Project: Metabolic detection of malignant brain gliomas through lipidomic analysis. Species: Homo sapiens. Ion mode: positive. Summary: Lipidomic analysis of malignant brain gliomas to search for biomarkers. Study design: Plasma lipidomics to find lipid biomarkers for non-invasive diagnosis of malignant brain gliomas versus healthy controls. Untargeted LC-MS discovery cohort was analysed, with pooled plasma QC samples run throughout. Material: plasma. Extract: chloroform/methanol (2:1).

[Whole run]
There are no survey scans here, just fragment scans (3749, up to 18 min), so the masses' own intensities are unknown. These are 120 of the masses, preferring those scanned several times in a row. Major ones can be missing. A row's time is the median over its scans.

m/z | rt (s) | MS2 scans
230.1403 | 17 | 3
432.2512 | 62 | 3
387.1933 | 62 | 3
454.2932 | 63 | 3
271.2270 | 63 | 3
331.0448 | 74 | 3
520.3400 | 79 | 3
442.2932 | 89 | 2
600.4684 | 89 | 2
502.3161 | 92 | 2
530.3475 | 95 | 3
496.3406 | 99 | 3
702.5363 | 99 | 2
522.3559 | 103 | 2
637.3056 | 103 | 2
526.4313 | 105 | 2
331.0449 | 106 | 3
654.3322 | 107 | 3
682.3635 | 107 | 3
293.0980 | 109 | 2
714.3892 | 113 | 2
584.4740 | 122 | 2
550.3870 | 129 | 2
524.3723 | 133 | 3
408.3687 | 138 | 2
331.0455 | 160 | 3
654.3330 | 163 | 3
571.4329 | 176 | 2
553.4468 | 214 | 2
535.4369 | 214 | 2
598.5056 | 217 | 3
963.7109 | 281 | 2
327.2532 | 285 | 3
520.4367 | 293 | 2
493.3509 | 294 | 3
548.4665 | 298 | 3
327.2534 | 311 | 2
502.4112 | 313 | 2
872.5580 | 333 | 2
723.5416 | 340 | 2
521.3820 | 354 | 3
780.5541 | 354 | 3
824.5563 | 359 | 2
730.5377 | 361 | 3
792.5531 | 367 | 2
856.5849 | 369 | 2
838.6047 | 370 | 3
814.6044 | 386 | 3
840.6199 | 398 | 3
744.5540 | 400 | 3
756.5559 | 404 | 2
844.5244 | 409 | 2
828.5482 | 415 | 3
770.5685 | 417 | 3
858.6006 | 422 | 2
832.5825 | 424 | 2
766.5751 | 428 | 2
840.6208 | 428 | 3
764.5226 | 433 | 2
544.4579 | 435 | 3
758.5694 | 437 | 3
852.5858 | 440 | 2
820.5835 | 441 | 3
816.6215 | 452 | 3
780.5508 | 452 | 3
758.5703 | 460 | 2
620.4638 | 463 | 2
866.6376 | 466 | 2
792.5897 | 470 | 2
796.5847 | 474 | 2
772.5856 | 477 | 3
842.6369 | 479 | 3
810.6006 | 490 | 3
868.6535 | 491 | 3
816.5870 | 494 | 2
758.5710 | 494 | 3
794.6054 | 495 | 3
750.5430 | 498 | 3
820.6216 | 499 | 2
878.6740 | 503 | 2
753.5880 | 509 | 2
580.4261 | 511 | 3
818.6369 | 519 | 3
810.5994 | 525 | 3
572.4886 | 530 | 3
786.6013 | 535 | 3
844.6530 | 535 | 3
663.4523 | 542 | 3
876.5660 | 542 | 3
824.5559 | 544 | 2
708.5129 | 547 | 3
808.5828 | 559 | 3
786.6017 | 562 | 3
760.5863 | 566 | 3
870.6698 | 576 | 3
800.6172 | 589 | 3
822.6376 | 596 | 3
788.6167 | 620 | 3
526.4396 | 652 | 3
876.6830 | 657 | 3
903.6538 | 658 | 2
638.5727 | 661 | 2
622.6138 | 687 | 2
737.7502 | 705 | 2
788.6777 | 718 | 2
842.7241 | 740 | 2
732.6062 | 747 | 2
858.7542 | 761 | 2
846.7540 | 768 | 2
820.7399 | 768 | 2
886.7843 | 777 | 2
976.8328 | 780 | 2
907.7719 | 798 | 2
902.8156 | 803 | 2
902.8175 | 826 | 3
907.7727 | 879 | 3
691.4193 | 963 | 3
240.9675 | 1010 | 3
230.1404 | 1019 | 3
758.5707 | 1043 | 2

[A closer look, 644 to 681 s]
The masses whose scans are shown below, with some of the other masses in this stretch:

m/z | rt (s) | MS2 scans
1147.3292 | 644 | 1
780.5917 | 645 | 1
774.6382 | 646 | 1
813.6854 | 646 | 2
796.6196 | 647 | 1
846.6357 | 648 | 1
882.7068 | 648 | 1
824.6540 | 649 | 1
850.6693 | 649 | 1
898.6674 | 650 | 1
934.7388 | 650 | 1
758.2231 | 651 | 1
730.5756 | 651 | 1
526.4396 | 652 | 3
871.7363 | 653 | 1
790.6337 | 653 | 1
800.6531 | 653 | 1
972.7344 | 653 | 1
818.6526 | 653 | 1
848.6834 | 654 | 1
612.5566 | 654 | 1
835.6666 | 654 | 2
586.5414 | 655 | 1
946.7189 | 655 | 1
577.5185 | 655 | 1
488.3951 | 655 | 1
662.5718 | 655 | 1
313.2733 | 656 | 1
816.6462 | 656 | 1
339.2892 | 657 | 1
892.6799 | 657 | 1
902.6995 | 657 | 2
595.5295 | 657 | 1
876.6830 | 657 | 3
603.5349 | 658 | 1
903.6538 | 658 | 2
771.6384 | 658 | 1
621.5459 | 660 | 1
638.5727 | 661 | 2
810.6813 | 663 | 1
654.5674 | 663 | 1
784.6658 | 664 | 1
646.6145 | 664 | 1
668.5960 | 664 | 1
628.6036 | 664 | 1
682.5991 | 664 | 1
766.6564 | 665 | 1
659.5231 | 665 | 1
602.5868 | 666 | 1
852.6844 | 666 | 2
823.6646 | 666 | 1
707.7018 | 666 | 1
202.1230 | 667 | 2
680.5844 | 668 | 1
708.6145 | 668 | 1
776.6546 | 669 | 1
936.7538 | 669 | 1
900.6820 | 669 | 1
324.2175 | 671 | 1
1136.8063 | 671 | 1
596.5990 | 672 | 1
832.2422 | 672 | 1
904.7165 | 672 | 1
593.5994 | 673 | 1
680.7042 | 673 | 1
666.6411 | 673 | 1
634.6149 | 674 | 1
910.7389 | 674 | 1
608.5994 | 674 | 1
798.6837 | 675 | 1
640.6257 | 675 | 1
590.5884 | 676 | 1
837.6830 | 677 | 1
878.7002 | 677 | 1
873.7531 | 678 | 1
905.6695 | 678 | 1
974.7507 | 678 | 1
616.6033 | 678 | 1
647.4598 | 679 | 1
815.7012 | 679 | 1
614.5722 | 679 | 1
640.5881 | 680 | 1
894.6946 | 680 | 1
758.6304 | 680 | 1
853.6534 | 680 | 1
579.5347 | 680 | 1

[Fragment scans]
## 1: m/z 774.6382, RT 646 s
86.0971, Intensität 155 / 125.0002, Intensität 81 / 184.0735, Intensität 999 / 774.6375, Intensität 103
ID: [M+H]+ of PC O-36:1, C44H88NO7P (rule-based lipid annotation).
Peaks: 86.0971 = C5H12N+; 125.0002 = C2H6O4P+; 184.0735 = C5H15NO4P+; 774.6375 = C44H89NO7P+ (precursor)

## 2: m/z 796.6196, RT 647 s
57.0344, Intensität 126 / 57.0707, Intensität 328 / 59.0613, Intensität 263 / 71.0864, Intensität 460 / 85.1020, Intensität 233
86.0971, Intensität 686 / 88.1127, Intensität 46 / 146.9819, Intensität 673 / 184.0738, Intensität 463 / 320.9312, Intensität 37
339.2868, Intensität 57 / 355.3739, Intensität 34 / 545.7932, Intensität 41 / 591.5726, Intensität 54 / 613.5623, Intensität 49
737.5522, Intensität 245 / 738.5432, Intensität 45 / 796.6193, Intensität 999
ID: Comes out with scan 1, and the two masses fit one molecule, C44H88NO7P, as [M+H]+ there and [M+Na]+ here. [M+Na]+ of PC O-36:1, C44H88NO7P. This ion alone may not settle the call. (p = 0.92).
Peaks: 57.0344 = C3H5O+; 57.0707 = C4H9+; 71.0864 = C5H11+; 85.1020 = C6H13+; 86.0971 = C5H12N+; 88.1127 = C5H14N+; 146.9819 = C2H5NaO4P+; 339.2868 = C19H40NaO3+; 737.5522 = C41H79NaO7P+; 738.5432 = C40H78NNaO7P+; 796.6193 = C44H88NNaO7P+ (precursor)

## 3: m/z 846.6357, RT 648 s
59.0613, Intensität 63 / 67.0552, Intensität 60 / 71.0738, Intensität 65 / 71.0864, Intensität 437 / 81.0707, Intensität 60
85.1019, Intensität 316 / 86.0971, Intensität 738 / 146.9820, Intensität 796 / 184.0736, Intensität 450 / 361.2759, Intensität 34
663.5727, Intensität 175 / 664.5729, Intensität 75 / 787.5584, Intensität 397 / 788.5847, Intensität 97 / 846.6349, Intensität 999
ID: Best ion formula, uncertain: C48H90NNaO7P+. (p = 0.58).
Peaks: 67.0552 = C5H7+; 71.0864 = C5H11+; 81.0707 = C6H9+; 85.1019 = C6H13+; 86.0971 = C5H12N+; 146.9820 = C2H5NaO4P+; 361.2759 = C23H37O3+; 846.6349 = C48H90NNaO7P+ (precursor)

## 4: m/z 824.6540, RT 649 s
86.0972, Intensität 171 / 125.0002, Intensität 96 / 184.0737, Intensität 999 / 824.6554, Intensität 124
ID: Lipid: PC O-40:4 (C48H90NO7P, [M+H]+).
Peaks: 86.0972 = C5H12N+; 125.0002 = C2H6O4P+; 184.0737 = C5H15NO4P+; 824.6554 = C48H91NO7P+ (precursor)

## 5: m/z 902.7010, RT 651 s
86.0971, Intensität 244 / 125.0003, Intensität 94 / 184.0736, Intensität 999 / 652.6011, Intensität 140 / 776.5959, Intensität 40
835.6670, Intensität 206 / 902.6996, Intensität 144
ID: Likely formula C54H96NO7P ([M+H]+, ion C54H97NO7P+). (p = 0.86).
Peaks: 86.0971 = C5H12N+; 125.0003 = C2H6O4P+; 184.0736 = C5H15NO4P+; 776.5959 = C46H83NO6P+; 835.6670 = C53H90NO4P+•; 902.6996 = C54H97NO7P+ (precursor)

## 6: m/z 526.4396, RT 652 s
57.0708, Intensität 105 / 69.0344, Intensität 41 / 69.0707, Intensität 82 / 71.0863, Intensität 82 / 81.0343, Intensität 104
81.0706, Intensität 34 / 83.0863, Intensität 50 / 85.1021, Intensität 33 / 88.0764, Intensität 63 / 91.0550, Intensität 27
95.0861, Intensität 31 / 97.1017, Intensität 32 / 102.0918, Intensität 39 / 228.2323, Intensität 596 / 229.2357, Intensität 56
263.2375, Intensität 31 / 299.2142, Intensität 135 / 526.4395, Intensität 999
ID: Small ions: 97.1017 C7H13+, 95.0861 C7H11+, 88.0764 C4H10NO+, 85.1021 C6H13+, 83.0863 C6H11+, 81.0706 C6H9+, 81.0343 C5H5O+, 71.0863 C5H11+, 69.0707 C5H9+, 69.0344 C4H5O+, 57.0708 C4H9+. Candidate ion formulas, none certain: C31H61NO3P+, score 0.11.

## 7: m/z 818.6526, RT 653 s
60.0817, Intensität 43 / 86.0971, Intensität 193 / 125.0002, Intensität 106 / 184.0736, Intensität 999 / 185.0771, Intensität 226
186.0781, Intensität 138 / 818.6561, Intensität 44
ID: Probably PC 38:1, C46H90NO8P, as [M+H]+. The selected precursor is its M+2 isotope peak. (p = 0.81)

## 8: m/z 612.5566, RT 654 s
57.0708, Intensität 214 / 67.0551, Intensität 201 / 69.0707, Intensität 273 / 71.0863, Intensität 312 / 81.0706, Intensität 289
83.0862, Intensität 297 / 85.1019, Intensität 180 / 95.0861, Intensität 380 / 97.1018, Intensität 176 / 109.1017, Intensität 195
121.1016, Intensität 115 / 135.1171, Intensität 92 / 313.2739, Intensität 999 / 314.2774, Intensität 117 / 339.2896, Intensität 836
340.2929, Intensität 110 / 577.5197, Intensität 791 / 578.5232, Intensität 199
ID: DG 16:0_18:1, C37H70O5, [M+NH4]+; diacylglycerol by its class-specific fragments.
Peaks: 57.0708 = C4H9+; 67.0551 = C5H7+; 69.0707 = C5H9+; 71.0863 = C5H11+; 81.0706 = C6H9+; 83.0862 = C6H11+; 85.1019 = C6H13+; 95.0861 = C7H11+; 97.1018 = C7H13+; 109.1017 = C8H13+; 121.1016 = C9H13+; 135.1171 = C10H15+; 313.2739 = C19H37O3+; 339.2896 = C21H39O3+; 577.5197 = C37H69O4+

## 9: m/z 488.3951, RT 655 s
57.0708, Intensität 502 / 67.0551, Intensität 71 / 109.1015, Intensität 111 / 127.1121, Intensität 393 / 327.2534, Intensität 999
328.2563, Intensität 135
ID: Best ion formula, uncertain: C27H54NO6+.
Peaks: 57.0708 = C4H9+; 67.0551 = C5H7+; 109.1015 = C8H13+; 127.1121 = C8H15O+; 327.2534 = C19H35O4+

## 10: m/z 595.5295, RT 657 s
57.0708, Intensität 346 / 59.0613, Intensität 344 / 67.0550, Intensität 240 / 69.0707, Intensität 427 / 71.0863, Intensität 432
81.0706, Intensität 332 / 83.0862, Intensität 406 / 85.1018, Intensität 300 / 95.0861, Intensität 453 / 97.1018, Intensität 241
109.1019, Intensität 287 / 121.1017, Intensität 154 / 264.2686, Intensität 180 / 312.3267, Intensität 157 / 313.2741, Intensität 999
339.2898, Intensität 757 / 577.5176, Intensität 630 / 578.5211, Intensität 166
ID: Appears at about the same time as scan 8, and the two masses fit one molecule, C37H70O5, as [M+NH4]+ there and [M+H]+ here. So this ion is probably C37H71O5+.
Peaks: 57.0708 = C4H9+; 67.0550 = C5H7+; 69.0707 = C5H9+; 71.0863 = C5H11+; 81.0706 = C6H9+; 83.0862 = C6H11+; 85.1018 = C6H13+; 95.0861 = C7H11+; 97.1018 = C7H13+; 109.1019 = C8H13+; 121.1017 = C9H13+; 313.2741 = C19H37O3+; 339.2898 = C21H39O3+

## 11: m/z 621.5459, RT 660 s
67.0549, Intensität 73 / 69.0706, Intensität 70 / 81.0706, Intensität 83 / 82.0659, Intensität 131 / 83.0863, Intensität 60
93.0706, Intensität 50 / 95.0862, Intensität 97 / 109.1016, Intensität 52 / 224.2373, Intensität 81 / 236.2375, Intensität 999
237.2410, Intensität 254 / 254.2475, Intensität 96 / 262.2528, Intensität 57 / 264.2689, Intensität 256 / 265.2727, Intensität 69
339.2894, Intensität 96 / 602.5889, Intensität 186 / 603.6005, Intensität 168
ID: Ion formula C39H73O5+; adduct and structure open. A better scan would help confirm this. Much of the strong signal is not assigned to this ion.

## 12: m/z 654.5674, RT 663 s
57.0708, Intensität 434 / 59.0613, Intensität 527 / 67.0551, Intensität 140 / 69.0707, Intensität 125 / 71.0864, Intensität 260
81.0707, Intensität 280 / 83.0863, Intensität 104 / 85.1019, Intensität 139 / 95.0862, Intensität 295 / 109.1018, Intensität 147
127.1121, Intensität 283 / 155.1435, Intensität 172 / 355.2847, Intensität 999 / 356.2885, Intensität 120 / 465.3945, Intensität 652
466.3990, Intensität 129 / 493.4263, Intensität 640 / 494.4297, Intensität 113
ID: Level 3: TG 36:1 | C39H72O6 | [M+NH4]+.
Peaks: 57.0708 = C4H9+; 67.0551 = C5H7+; 69.0707 = C5H9+; 71.0864 = C5H11+; 81.0707 = C6H9+; 83.0863 = C6H11+; 85.1019 = C6H13+; 95.0862 = C7H11+; 109.1018 = C8H13+; 127.1121 = C8H15O+; 155.1435 = C10H19O+; 355.2847 = C21H39O4+; 465.3945 = C29H53O4+; 493.4263 = C31H57O4+

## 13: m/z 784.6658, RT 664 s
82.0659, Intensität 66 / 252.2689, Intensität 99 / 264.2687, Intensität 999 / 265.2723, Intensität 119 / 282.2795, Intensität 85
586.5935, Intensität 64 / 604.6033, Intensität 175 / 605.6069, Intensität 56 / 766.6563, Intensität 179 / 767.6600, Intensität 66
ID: [M+H]+ of HexCer 18:1;O2/22:0, C46H89NO8 (rule-based lipid annotation).
Peaks: 82.0659 = C5H8N+; 252.2689 = C17H34N+; 264.2687 = C18H34N+; 282.2795 = C18H36NO+; 586.5935 = C40H76NO+; 604.6033 = C40H78NO2+; 766.6563 = C46H88NO7+

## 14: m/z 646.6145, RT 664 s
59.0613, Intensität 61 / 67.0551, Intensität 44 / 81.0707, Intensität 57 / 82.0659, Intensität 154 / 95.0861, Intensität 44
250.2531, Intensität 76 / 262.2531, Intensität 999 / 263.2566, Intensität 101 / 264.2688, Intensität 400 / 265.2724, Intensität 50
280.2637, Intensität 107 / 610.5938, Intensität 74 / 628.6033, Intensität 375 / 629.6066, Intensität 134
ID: ceramide; Cer 42:3;O2; C42H79NO3; [M+H]+. Only the total of carbons and double bonds is known.
Peaks: 67.0551 = C5H7+; 81.0707 = C6H9+; 82.0659 = C5H8N+; 95.0861 = C7H11+; 250.2531 = C17H32N+; 262.2531 = C18H32N+; 264.2688 = C18H34N+; 280.2637 = C18H34NO+; 610.5938 = C42H76NO+; 628.6033 = C42H78NO2+

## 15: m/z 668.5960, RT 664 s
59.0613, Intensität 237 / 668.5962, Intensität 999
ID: Comes out with scan 14, and the two masses fit one molecule, C42H79NO3, as [M+H]+ there and [M+Na]+ here. The ion is then C42H79NNaO3+.

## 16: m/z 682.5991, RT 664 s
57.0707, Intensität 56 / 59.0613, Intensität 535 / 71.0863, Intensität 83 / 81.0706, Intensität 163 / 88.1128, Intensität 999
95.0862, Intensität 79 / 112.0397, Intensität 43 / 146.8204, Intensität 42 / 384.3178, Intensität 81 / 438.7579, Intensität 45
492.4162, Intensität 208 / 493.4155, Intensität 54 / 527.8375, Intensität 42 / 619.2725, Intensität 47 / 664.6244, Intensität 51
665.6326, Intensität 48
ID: Small ions: 95.0862 C7H11+, 88.1128 C5H14N+, 81.0706 C6H9+, 71.0863 C5H11+, 59.0613 C2H7N2+, 57.0707 C4H9+.

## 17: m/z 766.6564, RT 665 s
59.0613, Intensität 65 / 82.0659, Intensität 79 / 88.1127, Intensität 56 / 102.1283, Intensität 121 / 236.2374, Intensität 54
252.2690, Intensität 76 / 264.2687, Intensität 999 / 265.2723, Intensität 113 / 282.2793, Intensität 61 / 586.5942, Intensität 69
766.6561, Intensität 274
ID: Elutes with scan 13, and the two masses fit one molecule, C46H89NO8, as [M+H]+ there and [M+H-H2O]+ here. So this ion is probably C46H88NO7+.
Peaks: 82.0659 = C5H8N+; 88.1127 = C5H14N+; 102.1283 = C6H16N+; 236.2374 = C16H30N+; 252.2690 = C17H34N+; 264.2687 = C18H34N+; 282.2793 = C18H36NO+; 586.5942 = C40H76NO+; 766.6561 = C46H88NO7+ (precursor)

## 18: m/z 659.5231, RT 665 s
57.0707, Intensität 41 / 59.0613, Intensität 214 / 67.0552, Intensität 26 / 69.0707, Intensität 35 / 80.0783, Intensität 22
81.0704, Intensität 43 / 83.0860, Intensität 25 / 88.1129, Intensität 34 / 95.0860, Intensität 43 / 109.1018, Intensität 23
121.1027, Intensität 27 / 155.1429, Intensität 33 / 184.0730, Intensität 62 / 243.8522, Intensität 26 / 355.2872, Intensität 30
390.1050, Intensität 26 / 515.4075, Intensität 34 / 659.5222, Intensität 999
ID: Comes out with scan 12, and together they fit one molecule, C39H72O6, as [M+NH4]+ there and [M+Na]+ here. That would make the ion C39H72NaO6+.
Peaks: 57.0707 = C4H9+; 67.0552 = C5H7+; 69.0707 = C5H9+; 81.0704 = C6H9+; 83.0860 = C6H11+; 95.0860 = C7H11+; 109.1018 = C8H13+; 121.1027 = C9H13+; 155.1429 = C10H19O+; 355.2872 = C21H39O4+; 515.4075 = C31H56NaO4+; 659.5222 = C39H72NaO6+ (precursor)

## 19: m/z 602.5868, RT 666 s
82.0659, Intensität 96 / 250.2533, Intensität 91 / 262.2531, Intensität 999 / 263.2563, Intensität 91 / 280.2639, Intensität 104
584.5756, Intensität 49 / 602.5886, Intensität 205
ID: A weak lead: Cer 40:2;O2, C40H77NO3, [M+H-H2O]+. (p = 0.63).
Peaks: 82.0659 = C5H8N+; 250.2533 = C17H32N+; 262.2531 = C18H32N+; 280.2639 = C18H34NO+; 602.5886 = C40H76NO2+ (precursor)

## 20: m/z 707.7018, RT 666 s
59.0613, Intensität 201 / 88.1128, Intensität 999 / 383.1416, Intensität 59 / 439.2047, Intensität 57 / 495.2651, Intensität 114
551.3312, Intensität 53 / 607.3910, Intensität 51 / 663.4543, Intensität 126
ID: Small ions: 88.1128 C5H14N+, 59.0613 C2H7N2+. Candidate ion formulas, none certain: C45H91N2O3+, score 0.31.

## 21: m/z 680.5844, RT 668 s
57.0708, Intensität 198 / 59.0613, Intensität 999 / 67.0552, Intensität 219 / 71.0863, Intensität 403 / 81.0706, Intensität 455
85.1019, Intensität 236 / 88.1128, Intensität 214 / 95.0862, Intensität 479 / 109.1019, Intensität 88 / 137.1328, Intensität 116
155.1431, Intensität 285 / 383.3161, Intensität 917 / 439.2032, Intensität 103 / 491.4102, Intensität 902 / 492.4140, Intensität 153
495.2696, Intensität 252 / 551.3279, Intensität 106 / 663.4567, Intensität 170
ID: Ion formula C41H78NO6+; adduct and structure open. (p = 0.96). Likely class: Glycerolipids.
Peaks: 57.0708 = C4H9+; 67.0552 = C5H7+; 71.0863 = C5H11+; 81.0706 = C6H9+; 85.1019 = C6H13+; 95.0862 = C7H11+; 109.1019 = C8H13+; 137.1328 = C10H17+; 155.1431 = C10H19O+; 383.3161 = C23H43O4+; 491.4102 = C31H55O4+

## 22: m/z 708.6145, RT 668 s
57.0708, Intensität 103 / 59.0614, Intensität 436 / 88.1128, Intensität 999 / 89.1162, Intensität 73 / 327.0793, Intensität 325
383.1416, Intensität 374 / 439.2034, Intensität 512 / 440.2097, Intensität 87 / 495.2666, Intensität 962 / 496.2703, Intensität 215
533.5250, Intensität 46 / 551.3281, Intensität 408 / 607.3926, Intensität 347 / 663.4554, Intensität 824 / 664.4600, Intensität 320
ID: Best ion formula, uncertain: C43H82NO6+. The call may need more than this one scan. Much of the strong signal is not assigned to this ion.

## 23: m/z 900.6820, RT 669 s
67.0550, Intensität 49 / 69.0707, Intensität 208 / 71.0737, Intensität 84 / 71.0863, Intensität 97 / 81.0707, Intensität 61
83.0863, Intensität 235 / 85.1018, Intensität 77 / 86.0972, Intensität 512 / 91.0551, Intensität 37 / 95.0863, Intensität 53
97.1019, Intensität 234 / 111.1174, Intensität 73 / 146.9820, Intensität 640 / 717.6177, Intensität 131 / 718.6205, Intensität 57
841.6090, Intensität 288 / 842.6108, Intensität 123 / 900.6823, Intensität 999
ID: Precursor loses C3H9N to 841.6090. Small ions: 111.1174 C8H15+, 97.1019 C7H13+, 95.0863 C7H11+, 91.0551 C7H7+, 86.0972 C5H12N+, 85.1018 C6H13+, 83.0863 C6H11+, 81.0707 C6H9+, 71.0863 C5H11+, 69.0707 C5H9+, 67.0550 C5H7+.

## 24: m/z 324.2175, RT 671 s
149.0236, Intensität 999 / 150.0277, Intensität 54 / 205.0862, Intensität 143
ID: [M+NH4]+ of C18H26O4; a weak lead is 2-O-(3-methylbutyl) 1-O-pentyl benzene-1,2-dicarboxylate, CCCCCOC(=O)c1ccccc1C(=O)OCCC(C)C or something close to it. (p = 0.51).
Peaks: 149.0236 = C8H5O3+

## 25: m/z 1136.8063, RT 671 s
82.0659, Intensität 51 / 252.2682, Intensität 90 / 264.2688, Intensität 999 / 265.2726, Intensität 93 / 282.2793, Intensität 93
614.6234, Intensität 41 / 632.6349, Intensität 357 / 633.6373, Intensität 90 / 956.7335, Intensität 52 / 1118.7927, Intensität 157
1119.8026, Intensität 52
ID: Likely formula C60H113NO18 ([M+H]+, ion C60H114NO18+). (p = 0.97).
Peaks: 82.0659 = C5H8N+; 264.2688 = C18H34N+; 282.2793 = C18H36NO+; 632.6349 = C42H82NO2+; 956.7335 = C50H102NO15+; 1118.7927 = C60H112NO17+
Ranked candidates for C60H113NO18 [M+H]+: CCCCCCCCCCCCCC=CC(O)C(COC1OC(CO)C(OC2OC(CO)C(OC3OC(CO)C(O)C(O)C3O)C(O)C2O)C(O)C1O)NC(=O)CCCCCCCCCCCCCCCCCCCCCCC, p=0.22; CCCCCCCCCCCCCC=CC(O)C(COC1OC(CO)C(O)C(OC2OC(CO)C(O)C(O)C2O)C1OC1OC(CO)C(O)C(O)C1O)NC(=O)CCCCCCCCCCCCCCCCCCCCCCC, p=0.11; CCCCCCCCCCCCCC=CC(O)C(COC1OC(COC2OC(CO)C(OC3OC(CO)C(O)C(O)C3O)C(O)C2O)C(O)C(O)C1O)NC(=O)CCCCCCCCCCCCCCCCCCCCCCC, p=0.09; iGb3Cer d18:1/24:0, CCCCCCCCCCCCCC=CC(O)C(COC1OC(CO)C(OC2OC(CO)C(O)C(OC3OC(CO)C(O)C(O)C3O)C2O)C(O)C1O)NC(=O)CCCCCCCCCCCCCCCCCCCCCCC, p=0.08; none of these, p=0.50

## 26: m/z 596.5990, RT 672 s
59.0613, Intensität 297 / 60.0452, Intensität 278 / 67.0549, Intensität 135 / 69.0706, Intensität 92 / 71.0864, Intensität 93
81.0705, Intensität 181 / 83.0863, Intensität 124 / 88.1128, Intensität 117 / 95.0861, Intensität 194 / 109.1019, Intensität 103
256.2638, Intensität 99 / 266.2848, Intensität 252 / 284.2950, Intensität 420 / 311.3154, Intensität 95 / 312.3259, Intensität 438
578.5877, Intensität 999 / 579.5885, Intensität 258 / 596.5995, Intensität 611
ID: Likely formula C38H77NO3 ([M+H]+, ion C38H78NO3+). (p = 0.97).
Peaks: 60.0452 = C2H6NO+; 67.0549 = C5H7+; 69.0706 = C5H9+; 71.0864 = C5H11+; 81.0705 = C6H9+; 83.0863 = C6H11+; 88.1128 = C5H14N+; 95.0861 = C7H11+; 109.1019 = C8H13+; 256.2638 = C16H34NO+; 266.2848 = C18H36N+; 284.2950 = C18H38NO+; 312.3259 = C20H42NO+; 578.5877 = C38H76NO2+; 596.5995 = C38H78NO3+ (precursor)

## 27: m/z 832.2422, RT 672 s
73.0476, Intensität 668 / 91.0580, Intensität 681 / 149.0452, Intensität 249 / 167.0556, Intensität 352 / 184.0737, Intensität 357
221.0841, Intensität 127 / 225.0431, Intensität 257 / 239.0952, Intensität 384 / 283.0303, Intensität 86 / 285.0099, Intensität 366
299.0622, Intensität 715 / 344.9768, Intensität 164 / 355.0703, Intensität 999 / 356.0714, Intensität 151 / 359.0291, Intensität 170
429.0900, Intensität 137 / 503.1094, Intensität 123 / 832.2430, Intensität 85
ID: Likely siloxane background ion. (p = 0.95)

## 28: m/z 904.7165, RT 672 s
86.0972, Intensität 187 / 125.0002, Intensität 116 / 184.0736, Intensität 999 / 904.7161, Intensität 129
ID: Likely formula C54H98NO7P ([M+H]+, ion C54H99NO7P+). (p = 0.88).
Peaks: 86.0972 = C5H12N+; 125.0002 = C2H6O4P+; 184.0736 = C5H15NO4P+; 904.7161 = C54H99NO7P+ (precursor)

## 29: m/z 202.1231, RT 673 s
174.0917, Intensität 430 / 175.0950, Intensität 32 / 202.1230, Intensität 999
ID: Tentatively 6-ethoxy-2,4-dimethylquinoline, CCOc1ccc2nc(C)cc(C)c2c1 (C13H15NO, [M+H]+). (p = 0.66).
Peaks: 174.0917 = C11H12NO+; 202.1230 = C13H16NO+ (precursor)
Ranked candidates for C13H15NO [M+H]+: 6-ethoxy-2,4-dimethylquinoline, CCOc1ccc2nc(C)cc(C)c2c1, p=0.66; none of these, p=0.34

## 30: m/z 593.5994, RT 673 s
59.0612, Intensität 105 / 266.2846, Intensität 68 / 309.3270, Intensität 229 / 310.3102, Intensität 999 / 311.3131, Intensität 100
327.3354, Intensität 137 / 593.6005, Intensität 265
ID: [M+H]+ of C38H76N2O2; probably CCCCCCCCCCCCCCCCCC(=O)NCCNC(=O)CCCCCCCCCCCCCCCCC or a near isomer. (p = 0.74). Likely class: Fatty Acyls.
Peaks: 59.0612 = C2H7N2+; 266.2846 = C18H36N+; 309.3270 = C20H41N2+; 310.3102 = C20H40NO+; 593.6005 = C38H77N2O2+ (precursor)

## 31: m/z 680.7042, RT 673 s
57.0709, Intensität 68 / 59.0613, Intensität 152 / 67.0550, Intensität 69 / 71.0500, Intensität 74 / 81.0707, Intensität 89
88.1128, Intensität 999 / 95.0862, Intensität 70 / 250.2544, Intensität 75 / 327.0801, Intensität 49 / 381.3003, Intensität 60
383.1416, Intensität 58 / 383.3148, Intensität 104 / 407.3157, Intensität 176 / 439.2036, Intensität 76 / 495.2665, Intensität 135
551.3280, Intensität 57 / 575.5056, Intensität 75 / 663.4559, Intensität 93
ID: Small ions: 95.0862 C7H11+, 88.1128 C5H14N+, 81.0707 C6H9+, 71.0500 C4H7O+, 67.0550 C5H7+, 59.0613 C2H7N2+, 57.0709 C4H9+. Candidate ion formulas, none certain: C48H90N+, score 0.09.

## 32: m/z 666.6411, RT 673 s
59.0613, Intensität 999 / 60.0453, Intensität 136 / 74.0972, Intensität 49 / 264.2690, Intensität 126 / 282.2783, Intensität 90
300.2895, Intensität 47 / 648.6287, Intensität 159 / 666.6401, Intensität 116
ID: Ion formula C42H84NO4+; adduct and structure open. Much of the strong signal is not assigned to this ion.

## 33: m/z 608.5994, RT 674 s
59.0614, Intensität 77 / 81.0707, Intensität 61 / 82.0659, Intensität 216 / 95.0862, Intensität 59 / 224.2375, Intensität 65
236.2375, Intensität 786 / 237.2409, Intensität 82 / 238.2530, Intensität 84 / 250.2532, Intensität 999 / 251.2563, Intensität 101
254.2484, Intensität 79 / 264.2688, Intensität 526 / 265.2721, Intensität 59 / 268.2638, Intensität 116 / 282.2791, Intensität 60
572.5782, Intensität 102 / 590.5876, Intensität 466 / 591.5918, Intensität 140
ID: Lipid: Cer 39:1;O2 (C39H77NO3, [M+H]+).
Peaks: 81.0707 = C6H9+; 82.0659 = C5H8N+; 95.0862 = C7H11+; 224.2375 = C15H30N+; 236.2375 = C16H30N+; 238.2530 = C16H32N+; 250.2532 = C17H32N+; 254.2484 = C16H32NO+; 264.2688 = C18H34N+; 268.2638 = C17H34NO+; 282.2791 = C18H36NO+; 572.5782 = C39H74NO+; 590.5876 = C39H76NO2+

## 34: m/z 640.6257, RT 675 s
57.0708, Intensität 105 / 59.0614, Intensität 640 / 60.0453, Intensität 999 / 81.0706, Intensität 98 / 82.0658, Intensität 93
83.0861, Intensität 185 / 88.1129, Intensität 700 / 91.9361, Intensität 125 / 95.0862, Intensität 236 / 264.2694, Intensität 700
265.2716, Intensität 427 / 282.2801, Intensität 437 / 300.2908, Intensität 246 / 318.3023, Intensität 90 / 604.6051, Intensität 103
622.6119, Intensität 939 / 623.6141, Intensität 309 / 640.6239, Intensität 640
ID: Likely formula C40H81NO4 ([M+H]+, ion C40H82NO4+). (p = 0.94). Likely class: Sphingolipids.
Peaks: 57.0708 = C4H9+; 60.0453 = C2H6NO+; 81.0706 = C6H9+; 82.0658 = C5H8N+; 83.0861 = C6H11+; 88.1129 = C5H14N+; 95.0862 = C7H11+; 264.2694 = C18H34N+; 282.2801 = C18H36NO+; 300.2908 = C18H38NO2+; 318.3023 = C18H40NO3+; 604.6051 = C40H78NO2+; 640.6239 = C40H82NO4+ (precursor)

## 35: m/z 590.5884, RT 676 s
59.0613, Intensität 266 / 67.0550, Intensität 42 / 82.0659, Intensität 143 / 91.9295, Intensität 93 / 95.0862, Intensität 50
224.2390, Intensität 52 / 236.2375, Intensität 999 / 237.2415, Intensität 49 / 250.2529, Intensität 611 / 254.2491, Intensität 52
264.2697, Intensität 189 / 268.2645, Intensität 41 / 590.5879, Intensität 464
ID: Appears at about the same time as scan 33, and the two masses fit one molecule, C39H77NO3, as [M+H]+ there and [M+H-H2O]+ here. A weak lead: Cer 39:1;O2, C39H77NO3, [M+H-H2O]+. (p = 0.53).
Peaks: 67.0550 = C5H7+; 82.0659 = C5H8N+; 95.0862 = C7H11+; 224.2390 = C15H30N+; 236.2375 = C16H30N+; 250.2529 = C17H32N+; 254.2491 = C16H32NO+; 264.2697 = C18H34N+; 268.2645 = C17H34NO+; 590.5879 = C39H76NO2+ (precursor)

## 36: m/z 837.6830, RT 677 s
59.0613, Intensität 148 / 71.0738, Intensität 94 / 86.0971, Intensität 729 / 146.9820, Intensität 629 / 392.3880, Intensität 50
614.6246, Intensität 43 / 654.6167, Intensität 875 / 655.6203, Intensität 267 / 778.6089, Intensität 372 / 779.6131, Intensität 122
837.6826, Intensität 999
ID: Probably SM 42:1;O2, C47H95N2O6P, as [M+Na]+. (p = 0.81).
Peaks: 59.0613 = C2H7N2+; 86.0971 = C5H12N+; 146.9820 = C2H5NaO4P+; 392.3880 = C24H51NNaO+; 778.6089 = C44H86NNaO6P+; 837.6826 = C47H95N2NaO6P+ (precursor)

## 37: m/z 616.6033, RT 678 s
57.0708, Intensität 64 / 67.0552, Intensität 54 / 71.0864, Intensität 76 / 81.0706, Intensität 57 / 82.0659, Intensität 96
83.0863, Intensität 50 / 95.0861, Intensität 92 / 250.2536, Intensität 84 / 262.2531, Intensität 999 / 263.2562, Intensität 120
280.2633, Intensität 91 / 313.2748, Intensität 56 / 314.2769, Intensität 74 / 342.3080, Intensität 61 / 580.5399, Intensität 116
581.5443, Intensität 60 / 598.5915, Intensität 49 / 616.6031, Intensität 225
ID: Ion formula C41H78NO2+; adduct and structure open. (p = 0.99).
Peaks: 57.0708 = C4H9+; 67.0552 = C5H7+; 71.0864 = C5H11+; 81.0706 = C6H9+; 82.0659 = C5H8N+; 83.0863 = C6H11+; 95.0861 = C7H11+; 250.2536 = C17H32N+; 262.2531 = C18H32N+; 280.2633 = C18H34NO+; 616.6031 = C41H78NO2+ (precursor)

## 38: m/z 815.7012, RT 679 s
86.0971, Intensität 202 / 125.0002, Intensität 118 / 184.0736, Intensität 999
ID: Comes out with scan 36, and together they fit one molecule, C47H95N2O6P, as [M+Na]+ there and [M+H]+ here. Level 3: SM 42:1;O2 | C47H95N2O6P | [M+H]+.
Peaks: 86.0971 = C5H12N+; 125.0002 = C2H6O4P+; 184.0736 = C5H15NO4P+

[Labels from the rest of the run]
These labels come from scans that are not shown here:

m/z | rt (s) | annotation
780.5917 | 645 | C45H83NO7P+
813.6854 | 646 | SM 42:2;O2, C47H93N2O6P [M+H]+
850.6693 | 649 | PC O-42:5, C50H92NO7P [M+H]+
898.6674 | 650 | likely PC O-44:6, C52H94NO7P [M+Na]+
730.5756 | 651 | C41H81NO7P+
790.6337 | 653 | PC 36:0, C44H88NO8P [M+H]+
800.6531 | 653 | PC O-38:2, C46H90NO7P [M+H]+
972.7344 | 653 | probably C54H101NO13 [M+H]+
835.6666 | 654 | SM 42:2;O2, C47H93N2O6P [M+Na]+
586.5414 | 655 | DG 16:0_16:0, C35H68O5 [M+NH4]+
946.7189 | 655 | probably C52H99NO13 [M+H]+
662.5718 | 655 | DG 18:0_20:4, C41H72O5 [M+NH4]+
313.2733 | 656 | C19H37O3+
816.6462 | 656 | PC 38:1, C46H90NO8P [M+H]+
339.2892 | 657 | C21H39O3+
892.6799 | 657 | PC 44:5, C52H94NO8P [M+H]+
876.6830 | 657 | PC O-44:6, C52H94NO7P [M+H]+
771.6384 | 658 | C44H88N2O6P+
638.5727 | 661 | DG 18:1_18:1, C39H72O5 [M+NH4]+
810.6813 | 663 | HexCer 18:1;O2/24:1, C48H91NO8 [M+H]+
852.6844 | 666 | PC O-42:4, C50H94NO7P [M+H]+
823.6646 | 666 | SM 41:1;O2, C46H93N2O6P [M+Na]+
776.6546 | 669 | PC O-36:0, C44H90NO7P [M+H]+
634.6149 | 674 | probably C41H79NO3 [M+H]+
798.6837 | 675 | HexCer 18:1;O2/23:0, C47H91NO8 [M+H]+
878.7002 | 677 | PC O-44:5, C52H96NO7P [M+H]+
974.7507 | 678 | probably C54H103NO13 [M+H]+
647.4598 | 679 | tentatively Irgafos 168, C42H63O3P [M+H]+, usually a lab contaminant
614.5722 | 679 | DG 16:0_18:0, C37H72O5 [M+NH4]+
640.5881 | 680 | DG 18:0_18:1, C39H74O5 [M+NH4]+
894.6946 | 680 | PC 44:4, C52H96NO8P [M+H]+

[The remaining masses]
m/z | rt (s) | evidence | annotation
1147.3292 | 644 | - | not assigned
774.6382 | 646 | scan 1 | PC O-36:1, C44H88NO7P [M+H]+
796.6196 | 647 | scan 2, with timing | probably [M+Na]+ of the molecule that gives 774.6382 (PC O-36:1)
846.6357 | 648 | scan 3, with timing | probably [M+Na]+ of the molecule that gives 824.6540 (PC O-40:4)
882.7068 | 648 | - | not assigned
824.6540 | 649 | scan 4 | PC O-40:4, C48H90NO7P [M+H]+
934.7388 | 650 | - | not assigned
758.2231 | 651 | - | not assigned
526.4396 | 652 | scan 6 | not assigned
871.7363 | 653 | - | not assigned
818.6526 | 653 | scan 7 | perhaps an isotope peak of C46H91NO8P+
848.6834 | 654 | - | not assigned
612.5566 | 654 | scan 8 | DG 16:0_18:1, C37H70O5 [M+NH4]+
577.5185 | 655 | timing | probably [M+H-H2O]+ of the molecule that gives 612.5566 (DG 16:0_18:1)
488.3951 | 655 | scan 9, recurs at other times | tentatively C27H54NO6+ (perhaps background, or a peak's tail)
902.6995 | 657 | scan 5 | probably C54H96NO7P [M+H]+
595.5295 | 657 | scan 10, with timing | probably [M+H]+ of the molecule that gives 612.5566 (DG 16:0_18:1)
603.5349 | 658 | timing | probably [M+H-H2O]+ of the molecule that gives 638.5727 (DG 18:1_18:1)
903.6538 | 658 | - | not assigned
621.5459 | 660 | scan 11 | probably C39H73O5+ (the spectrum may be mixed)
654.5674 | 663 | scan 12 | TG 36:1, C39H72O6 [M+NH4]+
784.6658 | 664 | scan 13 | HexCer 18:1;O2/22:0, C46H89NO8 [M+H]+
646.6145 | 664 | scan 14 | Cer 42:3;O2, C42H79NO3 [M+H]+
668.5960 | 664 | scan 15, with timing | probably [M+Na]+ of the molecule that gives 646.6145 (Cer 42:3;O2)
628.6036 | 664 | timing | probably [M+H-H2O]+ of the molecule that gives 646.6145 (Cer 42:3;O2)
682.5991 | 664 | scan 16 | not assigned
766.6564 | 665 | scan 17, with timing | probably [M+H-H2O]+ of the molecule that gives 784.6658 (HexCer 18:1;O2/22:0)
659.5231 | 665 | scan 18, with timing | probably [M+Na]+ of the molecule that gives 654.5674 (TG 36:1)
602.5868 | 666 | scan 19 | tentatively Cer 40:2;O2, C40H77NO3 [M+H-H2O]+
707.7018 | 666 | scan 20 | not assigned
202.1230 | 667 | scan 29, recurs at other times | tentatively 6-ethoxy-2,4-dimethylquinoline, C13H15NO [M+H]+ (perhaps background, or a peak's tail)
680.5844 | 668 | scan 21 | C41H78NO6+
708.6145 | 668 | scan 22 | tentatively C43H82NO6+ (the spectrum may be mixed)
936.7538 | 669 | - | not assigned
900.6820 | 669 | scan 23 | not assigned
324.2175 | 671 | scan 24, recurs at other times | tentatively 2-O-(3-methylbutyl) 1-O-pentyl benzene-1,2-dicarboxylate or an isomer, C18H26O4 [M+NH4]+, usually a lab contaminant (perhaps background, or a peak's tail)
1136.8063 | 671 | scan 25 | probably C60H113NO18 [M+H]+
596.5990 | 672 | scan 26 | probably C38H77NO3 [M+H]+
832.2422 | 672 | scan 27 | probably a siloxane background ion
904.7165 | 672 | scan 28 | probably C54H98NO7P [M+H]+
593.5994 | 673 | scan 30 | likely CCCCCCCCCCCCCCCCCC(=O)NCCNC(=O)CCCCCCCCCCCCCCCCC or an isomer, C38H76N2O2 [M+H]+, usually a lab contaminant
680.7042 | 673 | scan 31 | not assigned
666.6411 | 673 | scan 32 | probably C42H84NO4+ (the spectrum may be mixed)
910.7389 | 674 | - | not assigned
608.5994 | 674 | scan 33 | Cer 39:1;O2, C39H77NO3 [M+H]+
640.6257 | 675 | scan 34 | probably C40H81NO4 [M+H]+
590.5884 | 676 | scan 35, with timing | probably [M+H-H2O]+ of the molecule that gives 608.5994 (Cer 39:1;O2)
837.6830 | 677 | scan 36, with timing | probably [M+Na]+ of the molecule that gives 815.7012 (SM 42:1;O2)
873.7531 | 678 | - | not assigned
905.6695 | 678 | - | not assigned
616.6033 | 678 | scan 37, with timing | probably [M+H-H2O]+ of the molecule that gives 634.6149 (C41H79NO3)
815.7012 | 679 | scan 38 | SM 42:1;O2, C47H95N2O6P [M+H]+
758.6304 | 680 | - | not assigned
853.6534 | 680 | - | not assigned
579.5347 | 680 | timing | probably [M+H-H2O]+ of the molecule that gives 614.5722 (DG 16:0_18:0)

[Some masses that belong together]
- At 646 s, 2 masses probably come from one molecule, PC O-36:1 (C44H88NO7P): 774.6382 [M+H]+ and 796.6196 [M+Na]+.
- At 649 s, 2 masses probably come from one molecule, PC O-40:4 (C48H90NO7P): 824.6540 [M+H]+ and 846.6357 [M+Na]+.
- At 654 s, 3 masses probably come from one molecule, DG 16:0_18:1 (C37H70O5): 612.5566 [M+NH4]+, 595.5295 [M+H]+ and 577.5185 [M+H-H2O]+.
- At 661 s, 2 masses probably come from one molecule, DG 18:1_18:1 (C39H72O5): 638.5727 [M+NH4]+ and 603.5349 [M+H-H2O]+.
- At 663 s, 2 masses probably come from one molecule, TG 36:1 (C39H72O6): 654.5674 [M+NH4]+ and 659.5231 [M+Na]+.
- At 664 s, 2 masses probably come from one molecule, HexCer 18:1;O2/22:0 (C46H89NO8): 784.6658 [M+H]+ and 766.6564 [M+H-H2O]+.
- At 664 s, 3 masses probably come from one molecule, Cer 42:3;O2 (C42H79NO3): 646.6145 [M+H]+, 668.5960 [M+Na]+ and 628.6036 [M+H-H2O]+.
- At 674 s, 2 masses probably come from one molecule, C41H79NO3: 634.6149 [M+H]+ and 616.6033 [M+H-H2O]+.
- At 674 s, 2 masses probably come from one molecule, Cer 39:1;O2 (C39H77NO3): 608.5994 [M+H]+ and 590.5884 [M+H-H2O]+.
- At 679 s, 2 masses probably come from one molecule, SM 42:1;O2 (C47H95N2O6P): 815.7012 [M+H]+ and 837.6830 [M+Na]+.
- At 679 s, 2 masses probably come from one molecule, DG 16:0_18:0 (C37H72O5): 614.5722 [M+NH4]+ and 579.5347 [M+H-H2O]+.